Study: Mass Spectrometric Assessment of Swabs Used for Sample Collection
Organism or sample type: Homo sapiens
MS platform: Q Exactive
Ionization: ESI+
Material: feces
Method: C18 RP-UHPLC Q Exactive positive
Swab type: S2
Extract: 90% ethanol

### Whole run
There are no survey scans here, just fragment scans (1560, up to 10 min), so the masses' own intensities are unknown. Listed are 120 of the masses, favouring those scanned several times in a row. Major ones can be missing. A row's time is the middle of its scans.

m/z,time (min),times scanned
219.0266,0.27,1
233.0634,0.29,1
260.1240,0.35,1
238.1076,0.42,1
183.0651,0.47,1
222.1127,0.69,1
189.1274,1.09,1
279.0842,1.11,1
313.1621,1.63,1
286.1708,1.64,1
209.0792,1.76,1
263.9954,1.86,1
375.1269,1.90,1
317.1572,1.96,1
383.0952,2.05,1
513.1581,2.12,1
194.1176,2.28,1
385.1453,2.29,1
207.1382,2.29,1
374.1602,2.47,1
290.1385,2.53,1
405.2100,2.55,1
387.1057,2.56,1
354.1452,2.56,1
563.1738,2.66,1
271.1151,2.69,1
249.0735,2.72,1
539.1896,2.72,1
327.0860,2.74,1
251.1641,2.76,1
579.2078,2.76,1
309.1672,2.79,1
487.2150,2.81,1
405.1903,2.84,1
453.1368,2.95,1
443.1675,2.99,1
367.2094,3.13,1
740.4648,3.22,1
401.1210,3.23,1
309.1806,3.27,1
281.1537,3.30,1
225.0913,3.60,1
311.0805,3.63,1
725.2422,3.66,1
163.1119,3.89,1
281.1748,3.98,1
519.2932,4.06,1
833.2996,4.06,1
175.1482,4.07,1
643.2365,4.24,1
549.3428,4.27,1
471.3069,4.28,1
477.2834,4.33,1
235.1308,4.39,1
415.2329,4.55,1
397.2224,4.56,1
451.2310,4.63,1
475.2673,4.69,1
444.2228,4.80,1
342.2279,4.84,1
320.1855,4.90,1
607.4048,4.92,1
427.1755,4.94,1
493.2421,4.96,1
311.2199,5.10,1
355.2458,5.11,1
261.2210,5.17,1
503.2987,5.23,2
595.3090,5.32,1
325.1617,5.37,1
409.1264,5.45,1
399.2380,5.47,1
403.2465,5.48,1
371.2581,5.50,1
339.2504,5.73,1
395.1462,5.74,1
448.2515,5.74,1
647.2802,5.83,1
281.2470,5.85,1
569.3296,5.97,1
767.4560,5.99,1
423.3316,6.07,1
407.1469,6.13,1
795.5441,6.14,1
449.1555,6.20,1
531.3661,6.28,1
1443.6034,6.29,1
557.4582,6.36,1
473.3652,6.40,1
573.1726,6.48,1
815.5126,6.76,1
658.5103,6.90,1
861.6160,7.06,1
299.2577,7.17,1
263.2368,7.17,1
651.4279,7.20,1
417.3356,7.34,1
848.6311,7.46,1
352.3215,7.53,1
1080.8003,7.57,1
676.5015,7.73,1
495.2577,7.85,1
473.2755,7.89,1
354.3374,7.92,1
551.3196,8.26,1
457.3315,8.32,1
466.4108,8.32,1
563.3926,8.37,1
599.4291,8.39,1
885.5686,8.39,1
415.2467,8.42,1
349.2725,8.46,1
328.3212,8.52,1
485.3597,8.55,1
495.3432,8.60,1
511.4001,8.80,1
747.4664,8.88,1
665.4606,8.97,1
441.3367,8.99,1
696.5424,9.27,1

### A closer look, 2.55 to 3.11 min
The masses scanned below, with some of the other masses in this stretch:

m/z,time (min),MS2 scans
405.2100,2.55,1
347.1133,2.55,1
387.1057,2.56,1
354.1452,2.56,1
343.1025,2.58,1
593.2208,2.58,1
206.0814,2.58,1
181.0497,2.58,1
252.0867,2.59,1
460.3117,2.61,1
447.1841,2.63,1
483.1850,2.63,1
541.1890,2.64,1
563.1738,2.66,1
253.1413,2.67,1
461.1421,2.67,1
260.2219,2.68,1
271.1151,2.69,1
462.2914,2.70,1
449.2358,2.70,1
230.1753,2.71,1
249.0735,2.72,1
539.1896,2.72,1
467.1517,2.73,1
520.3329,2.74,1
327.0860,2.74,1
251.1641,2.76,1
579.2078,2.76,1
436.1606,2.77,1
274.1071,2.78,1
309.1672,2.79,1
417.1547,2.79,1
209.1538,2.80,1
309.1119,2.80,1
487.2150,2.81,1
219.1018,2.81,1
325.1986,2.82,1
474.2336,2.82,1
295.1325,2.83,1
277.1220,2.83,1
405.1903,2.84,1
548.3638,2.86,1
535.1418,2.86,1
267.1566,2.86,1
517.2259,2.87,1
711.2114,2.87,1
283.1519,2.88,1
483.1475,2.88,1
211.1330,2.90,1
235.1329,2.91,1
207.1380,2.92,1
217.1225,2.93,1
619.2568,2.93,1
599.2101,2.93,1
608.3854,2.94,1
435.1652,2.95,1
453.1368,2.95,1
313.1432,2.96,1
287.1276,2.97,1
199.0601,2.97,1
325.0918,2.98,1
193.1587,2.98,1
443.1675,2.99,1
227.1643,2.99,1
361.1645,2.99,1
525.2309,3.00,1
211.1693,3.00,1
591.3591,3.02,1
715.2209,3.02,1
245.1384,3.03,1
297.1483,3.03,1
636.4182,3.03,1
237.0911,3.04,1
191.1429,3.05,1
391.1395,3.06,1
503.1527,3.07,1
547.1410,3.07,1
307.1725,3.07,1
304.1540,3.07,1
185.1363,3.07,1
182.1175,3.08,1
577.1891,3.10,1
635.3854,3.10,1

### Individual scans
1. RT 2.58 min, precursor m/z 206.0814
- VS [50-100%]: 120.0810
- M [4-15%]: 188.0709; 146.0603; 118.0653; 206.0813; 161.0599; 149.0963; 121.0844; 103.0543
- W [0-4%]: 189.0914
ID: The ion is C11H12NO3+. May be an in-source fragment. (p = 1.00).
Annotated peaks: m/z 103.0543 C8H7+ | m/z 118.0653 C8H8N+ (loss of C3H4O3) | m/z 120.0810 C8H10N+ (loss of C3H2O3) | m/z 146.0603 C9H8NO+ (loss of C2H4O2) | m/z 161.0599 C10H9O2+ (loss of CH3NO) | m/z 188.0709 C11H10NO2+ (loss of H2O) | m/z 206.0813 C11H12NO3+ precursor

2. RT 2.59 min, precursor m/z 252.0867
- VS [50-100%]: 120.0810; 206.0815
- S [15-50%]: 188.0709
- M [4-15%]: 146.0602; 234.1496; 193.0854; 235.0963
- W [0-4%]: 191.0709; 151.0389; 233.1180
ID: [M+H]+ of C12H13NO5, probably n-carboxyacetyl-d-phenylalanine, O=C(O)CC(=O)NC(Cc1ccccc1)C(=O)O. (p = 0.73). Class: Carboxylic acids and derivatives.
Ranked candidates for C12H13NO5 [M+H]+: n-carboxyacetyl-d-phenylalanine, O=C(O)CC(=O)NC(Cc1ccccc1)C(=O)O, p=0.73 | not listed, p=0.27
Annotated peaks: m/z 120.0810 C8H10N+ phenylalanine immonium | m/z 146.0602 C9H8NO+ | m/z 188.0709 C11H10NO2+ (loss of CH2O2 + H2O) | m/z 193.0854 C11H13O3+ (loss of CHNO2) | m/z 206.0815 C11H12NO3+ (loss of CH2O2)

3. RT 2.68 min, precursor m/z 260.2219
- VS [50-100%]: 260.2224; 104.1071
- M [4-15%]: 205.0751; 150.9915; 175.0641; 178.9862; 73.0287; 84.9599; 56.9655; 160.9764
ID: Best ion formula, uncertain: C14H30NO3+.

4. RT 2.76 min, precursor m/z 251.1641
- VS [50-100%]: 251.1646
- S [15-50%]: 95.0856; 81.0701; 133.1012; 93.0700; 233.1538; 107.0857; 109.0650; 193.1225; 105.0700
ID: Level 3: related to the [M+H-2H2O]+ ion of Dihydroartemisinin, CC1CCC2C(C)C(O)OC3OC4(C)CCC1C32OO4, with +H2 (+2.0157 Da). That gives C15H23O3+. The formula is firmer than the structure.
Annotated peaks: m/z 81.0701 C6H9+ | m/z 93.0700 C7H9+ | m/z 95.0856 C7H11+ | m/z 105.0700 C8H9+ | m/z 107.0857 C8H11+ | m/z 109.0650 C7H9O+ | m/z 133.1012 C10H13+ | m/z 193.1225 C12H17O2+ (loss of C3H6O) | m/z 233.1538 C15H21O2+ (loss of H2O) | m/z 251.1646 C15H23O3+ precursor

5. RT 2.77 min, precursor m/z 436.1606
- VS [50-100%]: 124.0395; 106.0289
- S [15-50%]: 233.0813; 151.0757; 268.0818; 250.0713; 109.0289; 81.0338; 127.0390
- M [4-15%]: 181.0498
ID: Likely formula C21H25NO9 ([M+H]+, ion C21H26NO9+). (p = 0.95). Class: Organooxygen compounds.
Annotated peaks: m/z 81.0338 C5H5O+ | m/z 106.0289 C6H4NO+ | m/z 109.0289 C6H5O2+ | m/z 124.0395 C6H6NO2+ | m/z 127.0390 C6H7O3+ | m/z 151.0757 C9H11O2+ | m/z 181.0498 C9H9O4+ | m/z 233.0813 C13H13O4+ | m/z 250.0713 C12H12NO5+ | m/z 268.0818 C12H14NO6+

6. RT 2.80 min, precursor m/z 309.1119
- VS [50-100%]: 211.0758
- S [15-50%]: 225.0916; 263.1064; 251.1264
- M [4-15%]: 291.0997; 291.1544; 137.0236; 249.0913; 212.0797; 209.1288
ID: Likely formula C19H16O4 ([M+H]+, ion C19H17O4+). (p = 0.82).
Ranked candidates for C19H16O4 [M+H]+: O=C1C=Cc2ccc(O)c(c2)-c2cc(ccc2O)CCC(=O)C1 (in silico), p=0.13 | O=C1C=CC(=O)Cc2ccc(O)c(c2)-c2cc(ccc2O)CC1 (in silico), p=0.04 | not listed, p=0.83
Annotated peaks: m/z 137.0236 C7H5O3+ | m/z 211.0758 C14H11O2+ (loss of C5H6O2) | m/z 225.0916 C15H13O2+ (loss of C4H4O2) | m/z 249.0913 C17H13O2+ (loss of C2H4O2) | m/z 263.1064 C18H15O2+ (loss of CH2O2)

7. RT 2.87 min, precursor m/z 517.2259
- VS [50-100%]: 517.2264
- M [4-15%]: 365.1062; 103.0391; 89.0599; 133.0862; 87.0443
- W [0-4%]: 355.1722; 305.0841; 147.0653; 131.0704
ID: Likely formula C22H38O12 ([M+Na]+, ion C22H38NaO12+). (p = 0.99).
Annotated peaks: m/z 87.0443 C4H7O2+ | m/z 89.0599 C4H9O2+ | m/z 103.0391 C4H7O3+ | m/z 131.0704 C6H11O3+ | m/z 133.0862 C6H13O3+ | m/z 147.0653 C6H11O4+ | m/z 305.0841 C10H18NaO9+ | m/z 355.1722 C16H28NaO7+ | m/z 365.1062 C12H22NaO11+ | m/z 517.2264 C22H38NaO12+ precursor

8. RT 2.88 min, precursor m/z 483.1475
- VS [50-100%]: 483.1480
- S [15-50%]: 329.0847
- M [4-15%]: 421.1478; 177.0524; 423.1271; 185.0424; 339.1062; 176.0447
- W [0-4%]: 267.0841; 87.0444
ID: Likely formula C20H28O12 ([M+Na]+, ion C20H28NaO12+). (p = 0.94). Class: Saccharolipids.
Ranked candidates for C20H28O12 [M+Na]+: COc1ccc(OC2OC(COC(=O)CC(C)(O)CC(=O)O)C(O)C(O)C2O)cc1OC, p=0.18 | not listed, p=0.82
Annotated peaks: m/z 87.0444 C4H7O2+ | m/z 176.0447 C8H9NaO3+• | m/z 177.0524 C8H10NaO3+ | m/z 185.0424 C6H10NaO5+ | m/z 267.0841 C11H16NaO6+ | m/z 329.0847 C12H18NaO9+ | m/z 339.1062 C14H20NaO8+ | m/z 421.1478 C19H26NaO9+ (loss of CH2O3) | m/z 423.1271 C18H24NaO10+ (loss of C2H4O2) | m/z 483.1480 C20H28NaO12+ precursor

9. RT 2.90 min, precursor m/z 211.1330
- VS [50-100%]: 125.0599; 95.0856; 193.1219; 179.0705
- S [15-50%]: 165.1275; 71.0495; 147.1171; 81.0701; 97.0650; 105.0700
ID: The ion is C12H19O3+. (p = 1.00).
Ranked candidates for C12H18O3 [M+H]+: Pestatheranone A, CCCC(=O)CCCC1=C(C)C(=O)OC1, p=0.15 | not listed, p=0.85
Annotated peaks: m/z 71.0495 C4H7O+ | m/z 81.0701 C6H9+ | m/z 95.0856 C7H11+ | m/z 97.0650 C6H9O+ | m/z 105.0700 C8H9+ | m/z 125.0599 C7H9O2+ (loss of C5H10O) | m/z 147.1171 C11H15+ (loss of CH2O2 + H2O) | m/z 165.1275 C11H17O+ (loss of CH2O2) | m/z 193.1219 C12H17O2+ (loss of H2O)

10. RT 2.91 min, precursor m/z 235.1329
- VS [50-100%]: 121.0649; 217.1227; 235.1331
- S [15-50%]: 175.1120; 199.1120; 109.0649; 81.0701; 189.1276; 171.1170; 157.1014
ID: Level 3: related to the [M+H]+ ion of Rupestonic acid, C=C(C(=O)O)C1CCC(C)C2CC(=O)C(C)=C2C1, with -CH2 (-14.0157 Da). Formula C14H18O3, [M+H]+. Likely change: one CH2 fewer (demethylated form or lower homolog). The formula is firmer than the structure.
Annotated peaks: m/z 81.0701 C6H9+ | m/z 109.0649 C7H9O+ | m/z 121.0649 C8H9O+ | m/z 157.1014 C12H13+ (loss of C2H6O3) | m/z 171.1170 C13H15+ (loss of CH2O2 + H2O) | m/z 175.1120 C12H15O+ (loss of C2H4O2) | m/z 189.1276 C13H17O+ (loss of CH2O2) | m/z 199.1120 C14H15O+ (loss of 2 H2O) | m/z 217.1227 C14H17O2+ (loss of H2O) | m/z 235.1331 C14H19O3+ precursor

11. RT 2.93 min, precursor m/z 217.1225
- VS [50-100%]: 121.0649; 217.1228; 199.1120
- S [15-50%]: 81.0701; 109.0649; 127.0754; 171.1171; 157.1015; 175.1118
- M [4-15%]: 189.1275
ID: Appears at about the same time as scan 10, and the two masses fit one molecule, C14H18O3, as [M+H]+ there and [M+H-H2O]+ here. The ion is then C14H17O2+.
Annotated peaks: m/z 81.0701 C6H9+ | m/z 109.0649 C7H9O+ | m/z 121.0649 C8H9O+ (loss of C6H8O) | m/z 127.0754 C7H11O2+ (loss of C7H6) | m/z 157.1015 C12H13+ (loss of C2H4O2) | m/z 171.1171 C13H15+ (loss of CH2O2) | m/z 175.1118 C12H15O+ (loss of C2H2O) | m/z 189.1275 C13H17O+ (loss of CO) | m/z 199.1120 C14H15O+ (loss of H2O) | m/z 217.1228 C14H17O2+ precursor

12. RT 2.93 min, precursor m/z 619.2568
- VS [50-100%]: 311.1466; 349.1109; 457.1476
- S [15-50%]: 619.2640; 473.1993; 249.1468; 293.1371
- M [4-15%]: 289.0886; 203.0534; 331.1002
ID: Likely formula C26H44O15 ([M+Na]+, ion C26H44NaO15+). (p = 0.95). Class: Fatty Acyls.
Annotated peaks: m/z 203.0534 C6H12NaO6+ | m/z 249.1468 C13H22NaO3+ | m/z 289.0886 C10H18NaO8+ | m/z 293.1371 C14H22NaO5+ | m/z 311.1466 C14H24NaO6+ | m/z 331.1002 C12H20NaO9+ | m/z 349.1109 C12H22NaO10+ | m/z 473.1993 C20H34NaO11+ | m/z 619.2640 C26H44NaO15+ precursor

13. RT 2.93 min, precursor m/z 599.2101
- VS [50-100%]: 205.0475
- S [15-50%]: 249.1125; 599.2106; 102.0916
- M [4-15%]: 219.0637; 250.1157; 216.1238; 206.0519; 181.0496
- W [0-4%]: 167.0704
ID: Likely formula C29H36O12 ([M+Na]+, ion C29H36NaO12+). (p = 0.96).
Annotated peaks: m/z 181.0496 C9H9O4+ | m/z 205.0475 C9H10NaO4+ | m/z 219.0637 C10H12NaO4+ | m/z 249.1125 C14H17O4+ | m/z 599.2106 C29H36NaO12+ precursor

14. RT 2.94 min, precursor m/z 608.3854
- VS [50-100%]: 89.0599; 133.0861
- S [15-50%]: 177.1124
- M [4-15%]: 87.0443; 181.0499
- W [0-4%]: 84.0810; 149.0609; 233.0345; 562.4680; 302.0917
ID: C26H54O14, seen as [M+NH4]+; assigned to HO-PEG13-OH, OCCOCCOCCOCCOCCOCCOCCOCCOCCOCCOCCOCCOCCO. (p = 0.96). Class: Organooxygen compounds.
Ranked candidates for C26H54O14 [M+NH4]+: HO-PEG13-OH, OCCOCCOCCOCCOCCOCCOCCOCCOCCOCCOCCOCCOCCO, p=0.96 | not listed, p=0.04
Annotated peaks: m/z 87.0443 C4H7O2+ | m/z 89.0599 C4H9O2+ | m/z 133.0861 C6H13O3+ | m/z 177.1124 C8H17O4+ | m/z 181.0499 C9H9O4+

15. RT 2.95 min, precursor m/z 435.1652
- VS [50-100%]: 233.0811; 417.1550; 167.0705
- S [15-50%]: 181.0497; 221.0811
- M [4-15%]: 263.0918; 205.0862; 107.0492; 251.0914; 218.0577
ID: Likely formula C22H26O9 ([M+H]+, ion C22H27O9+). (p = 1.00). Class: Furanoid lignans.
Ranked candidates for C22H26O9 [M+H]+: Ciwujiatone, COc1cc(C(=O)C2COC(c3cc(OC)c(O)c(OC)c3)C2CO)cc(OC)c1O, p=0.45 | COc1cc(C2OCC3C2COC3(O)c2cc(OC)c(O)c(OC)c2)cc(OC)c1O (in silico), p=0.03 | not listed, p=0.52
Annotated peaks: m/z 107.0492 C7H7O+ | m/z 167.0705 C9H11O3+ | m/z 181.0497 C9H9O4+ | m/z 205.0862 C12H13O3+ | m/z 221.0811 C12H13O4+ | m/z 233.0811 C13H13O4+ | m/z 251.0914 C13H15O5+ | m/z 263.0918 C14H15O5+ | m/z 417.1550 C22H25O8+ (loss of H2O)

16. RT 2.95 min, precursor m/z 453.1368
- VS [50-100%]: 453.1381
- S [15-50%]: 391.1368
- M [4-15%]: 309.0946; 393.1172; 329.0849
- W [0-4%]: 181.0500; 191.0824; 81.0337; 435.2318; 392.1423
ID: Likely formula C19H26O11 ([M+Na]+, ion C19H26NaO11+). (p = 0.99). Class: Saccharolipids.
Ranked candidates for C19H26O11 [M+Na]+: COc1ccc(OC2OC(COC(=O)CC(C)(O)CC(=O)O)C(O)C(O)C2O)cc1 (in silico), p=0.18 | COc1cccc(OC2OC(COC(=O)CC(C)(O)CC(=O)O)C(O)C(O)C2O)c1 (in silico), p=0.04 | not listed, p=0.78
Annotated peaks: m/z 81.0337 C5H5O+ | m/z 181.0500 C9H9O4+ | m/z 309.0946 C13H18NaO7+ | m/z 329.0849 C12H18NaO9+ | m/z 391.1368 C18H24NaO8+ (loss of CH2O3) | m/z 393.1172 C17H22NaO9+ (loss of C2H4O2) | m/z 453.1381 C19H26NaO11+ precursor

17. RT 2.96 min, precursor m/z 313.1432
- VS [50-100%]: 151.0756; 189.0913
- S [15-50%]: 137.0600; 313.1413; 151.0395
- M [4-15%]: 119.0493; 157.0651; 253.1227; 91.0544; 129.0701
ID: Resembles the [M+H-H2O]+ spectrum of 1-(4-hydroxy-3-methoxyphenyl)-6-methoxy-2,3-dimethyl-3,4-dihydro-1H-naphthalene-2,7-diol (COc1cc(C2c3cc(O)c(OC)cc3CC(C)C2(C)O)ccc1O, m/z 327.1591); the precursor differs by -CH2. Ion formula C19H21O4+. The formula is firmer than the structure.
Annotated peaks: m/z 91.0544 C7H7+ | m/z 119.0493 C8H7O+ | m/z 129.0701 C10H9+ | m/z 137.0600 C8H9O2+ | m/z 151.0756 C9H11O2+ | m/z 157.0651 C11H9O+ | m/z 189.0913 C12H13O2+ | m/z 313.1413 C19H21O4+ precursor

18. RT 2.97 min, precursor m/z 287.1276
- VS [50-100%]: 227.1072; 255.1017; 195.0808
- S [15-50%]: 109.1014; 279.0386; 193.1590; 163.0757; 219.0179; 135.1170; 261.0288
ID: The ion is C17H19O4+. (p = 0.95).
Ranked candidates for C17H18O4 [M+H]+: 4-[(E)-2-(3,5-dimethoxyphenyl)ethenyl]-2-methoxyphenol, COc1cc(C=Cc2ccc(O)c(OC)c2)cc(OC)c1, p=0.10 | not listed, p=0.90
Annotated peaks: m/z 109.1014 C8H13+ | m/z 135.1170 C10H15+ | m/z 163.0757 C10H11O2+ | m/z 195.0808 C14H11O+ (loss of C3H8O3) | m/z 227.1072 C15H15O2+ (loss of C2H4O2) | m/z 255.1017 C16H15O3+ (loss of CH4O)

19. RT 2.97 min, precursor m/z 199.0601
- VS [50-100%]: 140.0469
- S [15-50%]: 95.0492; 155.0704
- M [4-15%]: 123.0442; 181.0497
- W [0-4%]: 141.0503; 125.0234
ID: Syringic acid, C9H10O5, [M+H]+, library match (level 2). SMILES COc1cc(C(=O)O)cc(OC)c1O. Belongs to Benzenoids / Benzene and substituted derivatives.
Annotated peaks: m/z 95.0492 C6H7O+ | m/z 123.0442 C7H7O2+ (loss of C2H4O3) | m/z 125.0234 C6H5O3+ (loss of C3H6O2) | m/z 140.0469 C7H8O3+• | m/z 155.0704 C8H11O3+ (loss of CO2) | m/z 181.0497 C9H9O4+ (loss of H2O)

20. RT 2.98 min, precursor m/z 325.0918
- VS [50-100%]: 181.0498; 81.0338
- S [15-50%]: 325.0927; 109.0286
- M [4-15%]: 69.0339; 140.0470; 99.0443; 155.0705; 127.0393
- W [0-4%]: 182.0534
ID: The ion is C15H17O8+. (p = 0.98).
Ranked candidates for C15H20O10 [M+H-2H2O]+: COc1cc(C(=O)OCC2OC(O)C(O)C(O)C2O)cc(OC)c1O, p=0.28 | not listed, p=0.72
Annotated peaks: m/z 69.0339 C4H5O+ | m/z 81.0338 C5H5O+ | m/z 99.0443 C5H7O2+ | m/z 109.0286 C6H5O2+ | m/z 127.0393 C6H7O3+ | m/z 155.0705 C8H11O3+ | m/z 181.0498 C9H9O4+ | m/z 325.0927 C15H17O8+ precursor

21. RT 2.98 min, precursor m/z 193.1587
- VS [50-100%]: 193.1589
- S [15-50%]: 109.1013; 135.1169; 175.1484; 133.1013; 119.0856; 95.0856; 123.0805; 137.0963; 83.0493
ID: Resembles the [M+H-2H2O]+ spectrum of 12-Hydroxy lauric acid (O=C(O)CCCCCCCCCCCO, m/z 181.1587); the precursor differs by +C. Ion formula C13H21O+. Treat the relationship as a lead only.
Annotated peaks: m/z 83.0493 C5H7O+ | m/z 95.0856 C7H11+ (loss of C6H10O) | m/z 109.1013 C8H13+ (loss of C5H8O) | m/z 119.0856 C9H11+ (loss of C4H10O) | m/z 123.0805 C8H11O+ (loss of C5H10) | m/z 133.1013 C10H13+ (loss of C3H8O) | m/z 135.1169 C10H15+ (loss of C3H6O) | m/z 137.0963 C9H13O+ (loss of C4H8) | m/z 175.1484 C13H19+ (loss of H2O) | m/z 193.1589 C13H21O+ precursor

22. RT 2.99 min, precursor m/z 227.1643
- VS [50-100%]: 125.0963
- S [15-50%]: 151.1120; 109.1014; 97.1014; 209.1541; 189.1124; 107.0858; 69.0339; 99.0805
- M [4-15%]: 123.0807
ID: The ion is C13H23O3+. (p = 1.00).
Annotated peaks: m/z 69.0339 C4H5O+ | m/z 97.1014 C7H13+ | m/z 99.0805 C6H11O+ | m/z 107.0858 C8H11+ | m/z 109.1014 C8H13+ | m/z 123.0807 C8H11O+ | m/z 125.0963 C8H13O+ | m/z 151.1120 C10H15O+ (loss of C3H8O2) | m/z 209.1541 C13H21O2+ (loss of H2O)

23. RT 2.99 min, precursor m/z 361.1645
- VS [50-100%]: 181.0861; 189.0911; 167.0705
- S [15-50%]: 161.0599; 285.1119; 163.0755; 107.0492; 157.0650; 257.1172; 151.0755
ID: The ion is C20H25O6+. (p = 1.00).
Annotated peaks: m/z 107.0492 C7H7O+ | m/z 151.0755 C9H11O2+ | m/z 157.0650 C11H9O+ | m/z 161.0599 C10H9O2+ | m/z 163.0755 C10H11O2+ | m/z 167.0705 C9H11O3+ | m/z 181.0861 C10H13O3+ | m/z 189.0911 C12H13O2+ | m/z 257.1172 C16H17O3+ | m/z 285.1119 C17H17O4+ (loss of C3H8O2)

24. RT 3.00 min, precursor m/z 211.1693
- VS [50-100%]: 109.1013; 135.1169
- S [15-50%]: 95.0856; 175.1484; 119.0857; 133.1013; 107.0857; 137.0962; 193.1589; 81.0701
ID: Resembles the [M+H-H2O]+ spectrum of 12-Hydroxy lauric acid (O=C(O)CCCCCCCCCCCO, m/z 199.1693); the precursor differs by +C. Ion formula C13H23O2+. The scaffold is a hypothesis.
Annotated peaks: m/z 81.0701 C6H9+ | m/z 95.0856 C7H11+ | m/z 107.0857 C8H11+ | m/z 109.1013 C8H13+ | m/z 133.1013 C10H13+ | m/z 135.1169 C10H15+ (loss of C3H8O2) | m/z 137.0962 C9H13O+ (loss of C4H10O) | m/z 175.1484 C13H19+ (loss of 2 H2O) | m/z 193.1589 C13H21O+ (loss of H2O)

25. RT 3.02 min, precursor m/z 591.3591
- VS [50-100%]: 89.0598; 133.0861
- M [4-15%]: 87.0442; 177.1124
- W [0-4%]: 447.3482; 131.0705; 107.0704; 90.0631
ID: Elutes with scan 14, and together they fit one molecule, C26H54O14, as [M+NH4]+ there and [M+H]+ here. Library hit: HO-PEG13-OH; C26H54O14; [M+H]+; C(COCCOCCOCCOCCO)OCCOCCOCCOCCOCCOCCOCCOCCO. A positional isomer or stereoisomer could give the same spectrum.
Annotated peaks: m/z 87.0442 C4H7O2+ | m/z 89.0598 C4H9O2+ | m/z 131.0705 C6H11O3+ | m/z 133.0861 C6H13O3+ | m/z 177.1124 C8H17O4+

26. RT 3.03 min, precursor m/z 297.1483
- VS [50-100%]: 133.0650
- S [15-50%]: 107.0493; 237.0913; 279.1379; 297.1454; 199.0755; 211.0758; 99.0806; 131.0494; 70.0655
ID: Formula only (level 4): ion C19H21O3+; adduct uncertain.
Annotated peaks: m/z 99.0806 C6H11O+ | m/z 107.0493 C7H7O+ | m/z 131.0494 C9H7O+ | m/z 133.0650 C9H9O+ | m/z 199.0755 C13H11O2+ (loss of C6H10O) | m/z 211.0758 C14H11O2+ (loss of C5H10O) | m/z 237.0913 C16H13O2+ (loss of C3H8O) | m/z 279.1379 C19H19O2+ (loss of H2O)

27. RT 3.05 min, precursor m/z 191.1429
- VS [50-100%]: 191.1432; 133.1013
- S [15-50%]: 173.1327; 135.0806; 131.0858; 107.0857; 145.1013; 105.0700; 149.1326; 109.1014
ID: The ion is C13H19O+. (p = 1.00).
Annotated peaks: m/z 105.0700 C8H9+ (loss of C5H10O) | m/z 107.0857 C8H11+ (loss of C5H8O) | m/z 109.1014 C8H13+ (loss of C5H6O) | m/z 131.0858 C10H11+ (loss of C3H8O) | m/z 133.1013 C10H13+ (loss of C3H6O) | m/z 135.0806 C9H11O+ (loss of C4H8) | m/z 145.1013 C11H13+ (loss of C2H6O) | m/z 149.1326 C11H17+ (loss of C2H2O) | m/z 173.1327 C13H17+ (loss of H2O) | m/z 191.1432 C13H19O+ precursor

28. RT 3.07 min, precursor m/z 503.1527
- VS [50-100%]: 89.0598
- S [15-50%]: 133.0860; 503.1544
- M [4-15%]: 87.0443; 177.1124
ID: Best ion formula, uncertain: C23H28NaO11+. This ion alone may not settle the call. (p = 0.56).
Annotated peaks: m/z 87.0443 C4H7O2+ | m/z 89.0598 C4H9O2+ | m/z 133.0860 C6H13O3+ | m/z 177.1124 C8H17O4+ | m/z 503.1544 C23H28NaO11+ precursor

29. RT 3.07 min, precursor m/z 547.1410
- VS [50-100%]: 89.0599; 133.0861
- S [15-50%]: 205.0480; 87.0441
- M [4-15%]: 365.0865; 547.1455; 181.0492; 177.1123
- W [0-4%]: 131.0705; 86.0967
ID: Likely formula C24H28O13 ([M+Na]+, ion C24H28NaO13+). (p = 0.95).
Annotated peaks: m/z 87.0441 C4H7O2+ | m/z 89.0599 C4H9O2+ | m/z 133.0861 C6H13O3+ | m/z 177.1123 C8H17O4+ | m/z 181.0492 C9H9O4+ | m/z 205.0480 C9H10NaO4+ | m/z 547.1455 C24H28NaO13+ precursor

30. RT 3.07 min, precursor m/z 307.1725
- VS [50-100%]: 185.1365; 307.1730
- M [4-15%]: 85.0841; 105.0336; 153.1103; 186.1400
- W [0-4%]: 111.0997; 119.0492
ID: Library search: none. Candidate ion formulas, none certain: C18H27O2S+, score 0.56. The first would be C18H26O2S as [M+H]+. Under C18H27O2S+: fragments: 185.1365 C11H21S+, 105.0336 C7H5O+.

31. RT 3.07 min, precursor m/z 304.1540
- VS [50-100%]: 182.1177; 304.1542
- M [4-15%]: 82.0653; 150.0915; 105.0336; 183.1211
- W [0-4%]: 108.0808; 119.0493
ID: [M+H]+, C17H21NO4, c1ccc(C(=O)OC2CC3CCC(C2C(=O)OC)N3C)cc1, Cocaine [level 2]. Class: Benzene and substituted derivatives.
Annotated peaks: m/z 82.0653 C5H8N+ | m/z 105.0336 C7H5O+ benzoyl | m/z 108.0808 C7H10N+ | m/z 119.0493 C8H7O+ | m/z 150.0915 C9H12NO+ | m/z 182.1177 C10H16NO2+ | m/z 304.1542 C17H22NO4+ precursor

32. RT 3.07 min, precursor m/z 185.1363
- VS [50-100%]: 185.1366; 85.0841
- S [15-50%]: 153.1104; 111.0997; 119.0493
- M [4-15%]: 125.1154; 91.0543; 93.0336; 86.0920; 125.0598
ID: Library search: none. No confident formula. Precursor loses CH4O to 153.1104, C2H4O2 to 125.1154.

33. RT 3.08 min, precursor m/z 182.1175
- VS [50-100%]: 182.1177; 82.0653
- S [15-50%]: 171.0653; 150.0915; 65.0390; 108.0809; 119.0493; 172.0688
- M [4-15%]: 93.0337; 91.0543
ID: Tentatively Methylecgonidine, COC(=O)C1=CCC2CCC1N2C or a related isomer (C10H15NO2, [M+H]+). (p = 0.51).
Ranked candidates for C10H15NO2 [M+H]+: Methylecgonidine, COC(=O)C1=CCC2CCC1N2C, p=0.22 | not listed, p=0.78
Annotated peaks: m/z 65.0390 C5H5+ | m/z 82.0653 C5H8N+ | m/z 91.0543 C7H7+ (loss of C3H9NO2) | m/z 93.0337 C6H5O+ (loss of C4H11NO) | m/z 108.0809 C7H10N+ (loss of C3H6O2) | m/z 119.0493 C8H7O+ | m/z 150.0915 C9H12NO+ (loss of CH4O) | m/z 182.1177 C10H16NO2+ precursor

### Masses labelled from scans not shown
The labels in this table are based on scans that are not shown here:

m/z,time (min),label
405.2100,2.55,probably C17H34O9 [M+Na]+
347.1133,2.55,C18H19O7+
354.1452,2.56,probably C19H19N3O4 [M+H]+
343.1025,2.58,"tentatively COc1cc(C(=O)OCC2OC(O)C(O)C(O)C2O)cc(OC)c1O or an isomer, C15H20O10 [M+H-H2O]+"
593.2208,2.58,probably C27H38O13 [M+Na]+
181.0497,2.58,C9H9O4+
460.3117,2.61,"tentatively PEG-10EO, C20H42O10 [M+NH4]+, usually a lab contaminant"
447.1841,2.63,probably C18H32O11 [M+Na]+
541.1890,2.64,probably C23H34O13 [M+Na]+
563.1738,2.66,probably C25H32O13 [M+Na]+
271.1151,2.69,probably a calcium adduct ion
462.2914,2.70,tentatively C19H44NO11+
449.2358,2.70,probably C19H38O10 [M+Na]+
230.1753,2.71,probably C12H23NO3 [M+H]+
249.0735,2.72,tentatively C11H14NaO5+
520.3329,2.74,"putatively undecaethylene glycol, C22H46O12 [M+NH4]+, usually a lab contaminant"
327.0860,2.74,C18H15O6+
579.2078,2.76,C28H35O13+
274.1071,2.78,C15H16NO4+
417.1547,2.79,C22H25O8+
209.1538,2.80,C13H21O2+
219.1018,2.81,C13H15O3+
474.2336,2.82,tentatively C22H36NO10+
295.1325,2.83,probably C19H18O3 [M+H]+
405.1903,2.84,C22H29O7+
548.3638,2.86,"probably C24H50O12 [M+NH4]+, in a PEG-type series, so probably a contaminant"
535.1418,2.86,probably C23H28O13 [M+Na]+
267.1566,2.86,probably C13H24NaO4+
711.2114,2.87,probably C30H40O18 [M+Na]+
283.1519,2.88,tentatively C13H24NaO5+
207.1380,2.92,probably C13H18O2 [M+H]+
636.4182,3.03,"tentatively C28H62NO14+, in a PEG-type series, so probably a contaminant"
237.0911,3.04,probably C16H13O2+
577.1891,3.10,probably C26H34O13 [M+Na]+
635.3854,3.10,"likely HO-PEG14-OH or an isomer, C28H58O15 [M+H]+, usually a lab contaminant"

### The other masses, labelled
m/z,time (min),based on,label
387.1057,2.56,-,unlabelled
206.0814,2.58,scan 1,C11H12NO3+
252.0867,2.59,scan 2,"likely n-carboxyacetyl-d-phenylalanine, C12H13NO5 [M+H]+"
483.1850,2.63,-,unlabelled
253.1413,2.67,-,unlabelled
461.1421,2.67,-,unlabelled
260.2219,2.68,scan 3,tentatively C14H30NO3+
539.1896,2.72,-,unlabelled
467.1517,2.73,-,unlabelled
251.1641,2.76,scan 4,C15H23O3+
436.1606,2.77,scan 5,probably C21H25NO9 [M+H]+
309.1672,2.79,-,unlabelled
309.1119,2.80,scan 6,probably C19H16O4 [M+H]+
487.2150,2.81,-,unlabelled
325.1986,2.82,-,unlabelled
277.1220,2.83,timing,probably [M+H-H2O]+ of the molecule that gives 295.1325 (C19H18O3)
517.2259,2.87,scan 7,probably C22H38O12 [M+Na]+
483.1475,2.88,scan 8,probably C20H28O12 [M+Na]+
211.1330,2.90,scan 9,C12H19O3+
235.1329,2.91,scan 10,probably C14H18O3 [M+H]+
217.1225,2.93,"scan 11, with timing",probably [M+H-H2O]+ of the molecule that gives 235.1329 (C14H18O3)
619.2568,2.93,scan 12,probably C26H44O15 [M+Na]+
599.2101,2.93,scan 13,probably C29H36O12 [M+Na]+
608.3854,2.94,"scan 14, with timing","probably [M+NH4]+ of the molecule that gives 591.3591 (putatively HO-PEG13-OH), usually a lab contaminant"
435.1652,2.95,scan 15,probably C22H26O9 [M+H]+
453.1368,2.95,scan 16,probably C19H26O11 [M+Na]+
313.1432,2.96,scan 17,C19H21O4+
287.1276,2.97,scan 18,C17H19O4+
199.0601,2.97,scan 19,"putatively Syringic acid, C9H10O5 [M+H]+"
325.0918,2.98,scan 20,C15H17O8+
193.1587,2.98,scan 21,C13H21O+
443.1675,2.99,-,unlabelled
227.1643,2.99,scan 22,C13H23O3+
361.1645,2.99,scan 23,C20H25O6+
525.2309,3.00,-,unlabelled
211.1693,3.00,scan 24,C13H23O2+
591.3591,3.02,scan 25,"putatively HO-PEG13-OH, C26H54O14 [M+H]+, usually a lab contaminant"
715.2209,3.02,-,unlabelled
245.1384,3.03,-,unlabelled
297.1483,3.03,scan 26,C19H21O3+
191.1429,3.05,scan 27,C13H19O+
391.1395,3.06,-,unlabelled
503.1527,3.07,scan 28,tentatively C23H28NaO11+
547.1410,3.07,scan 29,probably C24H28O13 [M+Na]+
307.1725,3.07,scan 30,unlabelled
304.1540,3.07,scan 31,"putatively Cocaine, C17H21NO4 [M+H]+"
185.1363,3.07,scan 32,unlabelled
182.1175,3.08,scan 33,"tentatively Methylecgonidine or an isomer, C10H15NO2 [M+H]+"

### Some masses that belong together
- At 2.83 min, 2 masses probably come from one molecule, C19H18O3: 295.1325 [M+H]+ and 277.1220 [M+H-H2O]+.
- At 2.91 min, 2 masses probably come from one molecule, C14H18O3: 235.1329 [M+H]+ and 217.1225 [M+H-H2O]+.
- At 3.02 min, 2 masses probably come from one molecule, putatively HO-PEG13-OH (C26H54O14), usually a lab contaminant: 591.3591 [M+H]+ and 608.3854 [M+NH4]+.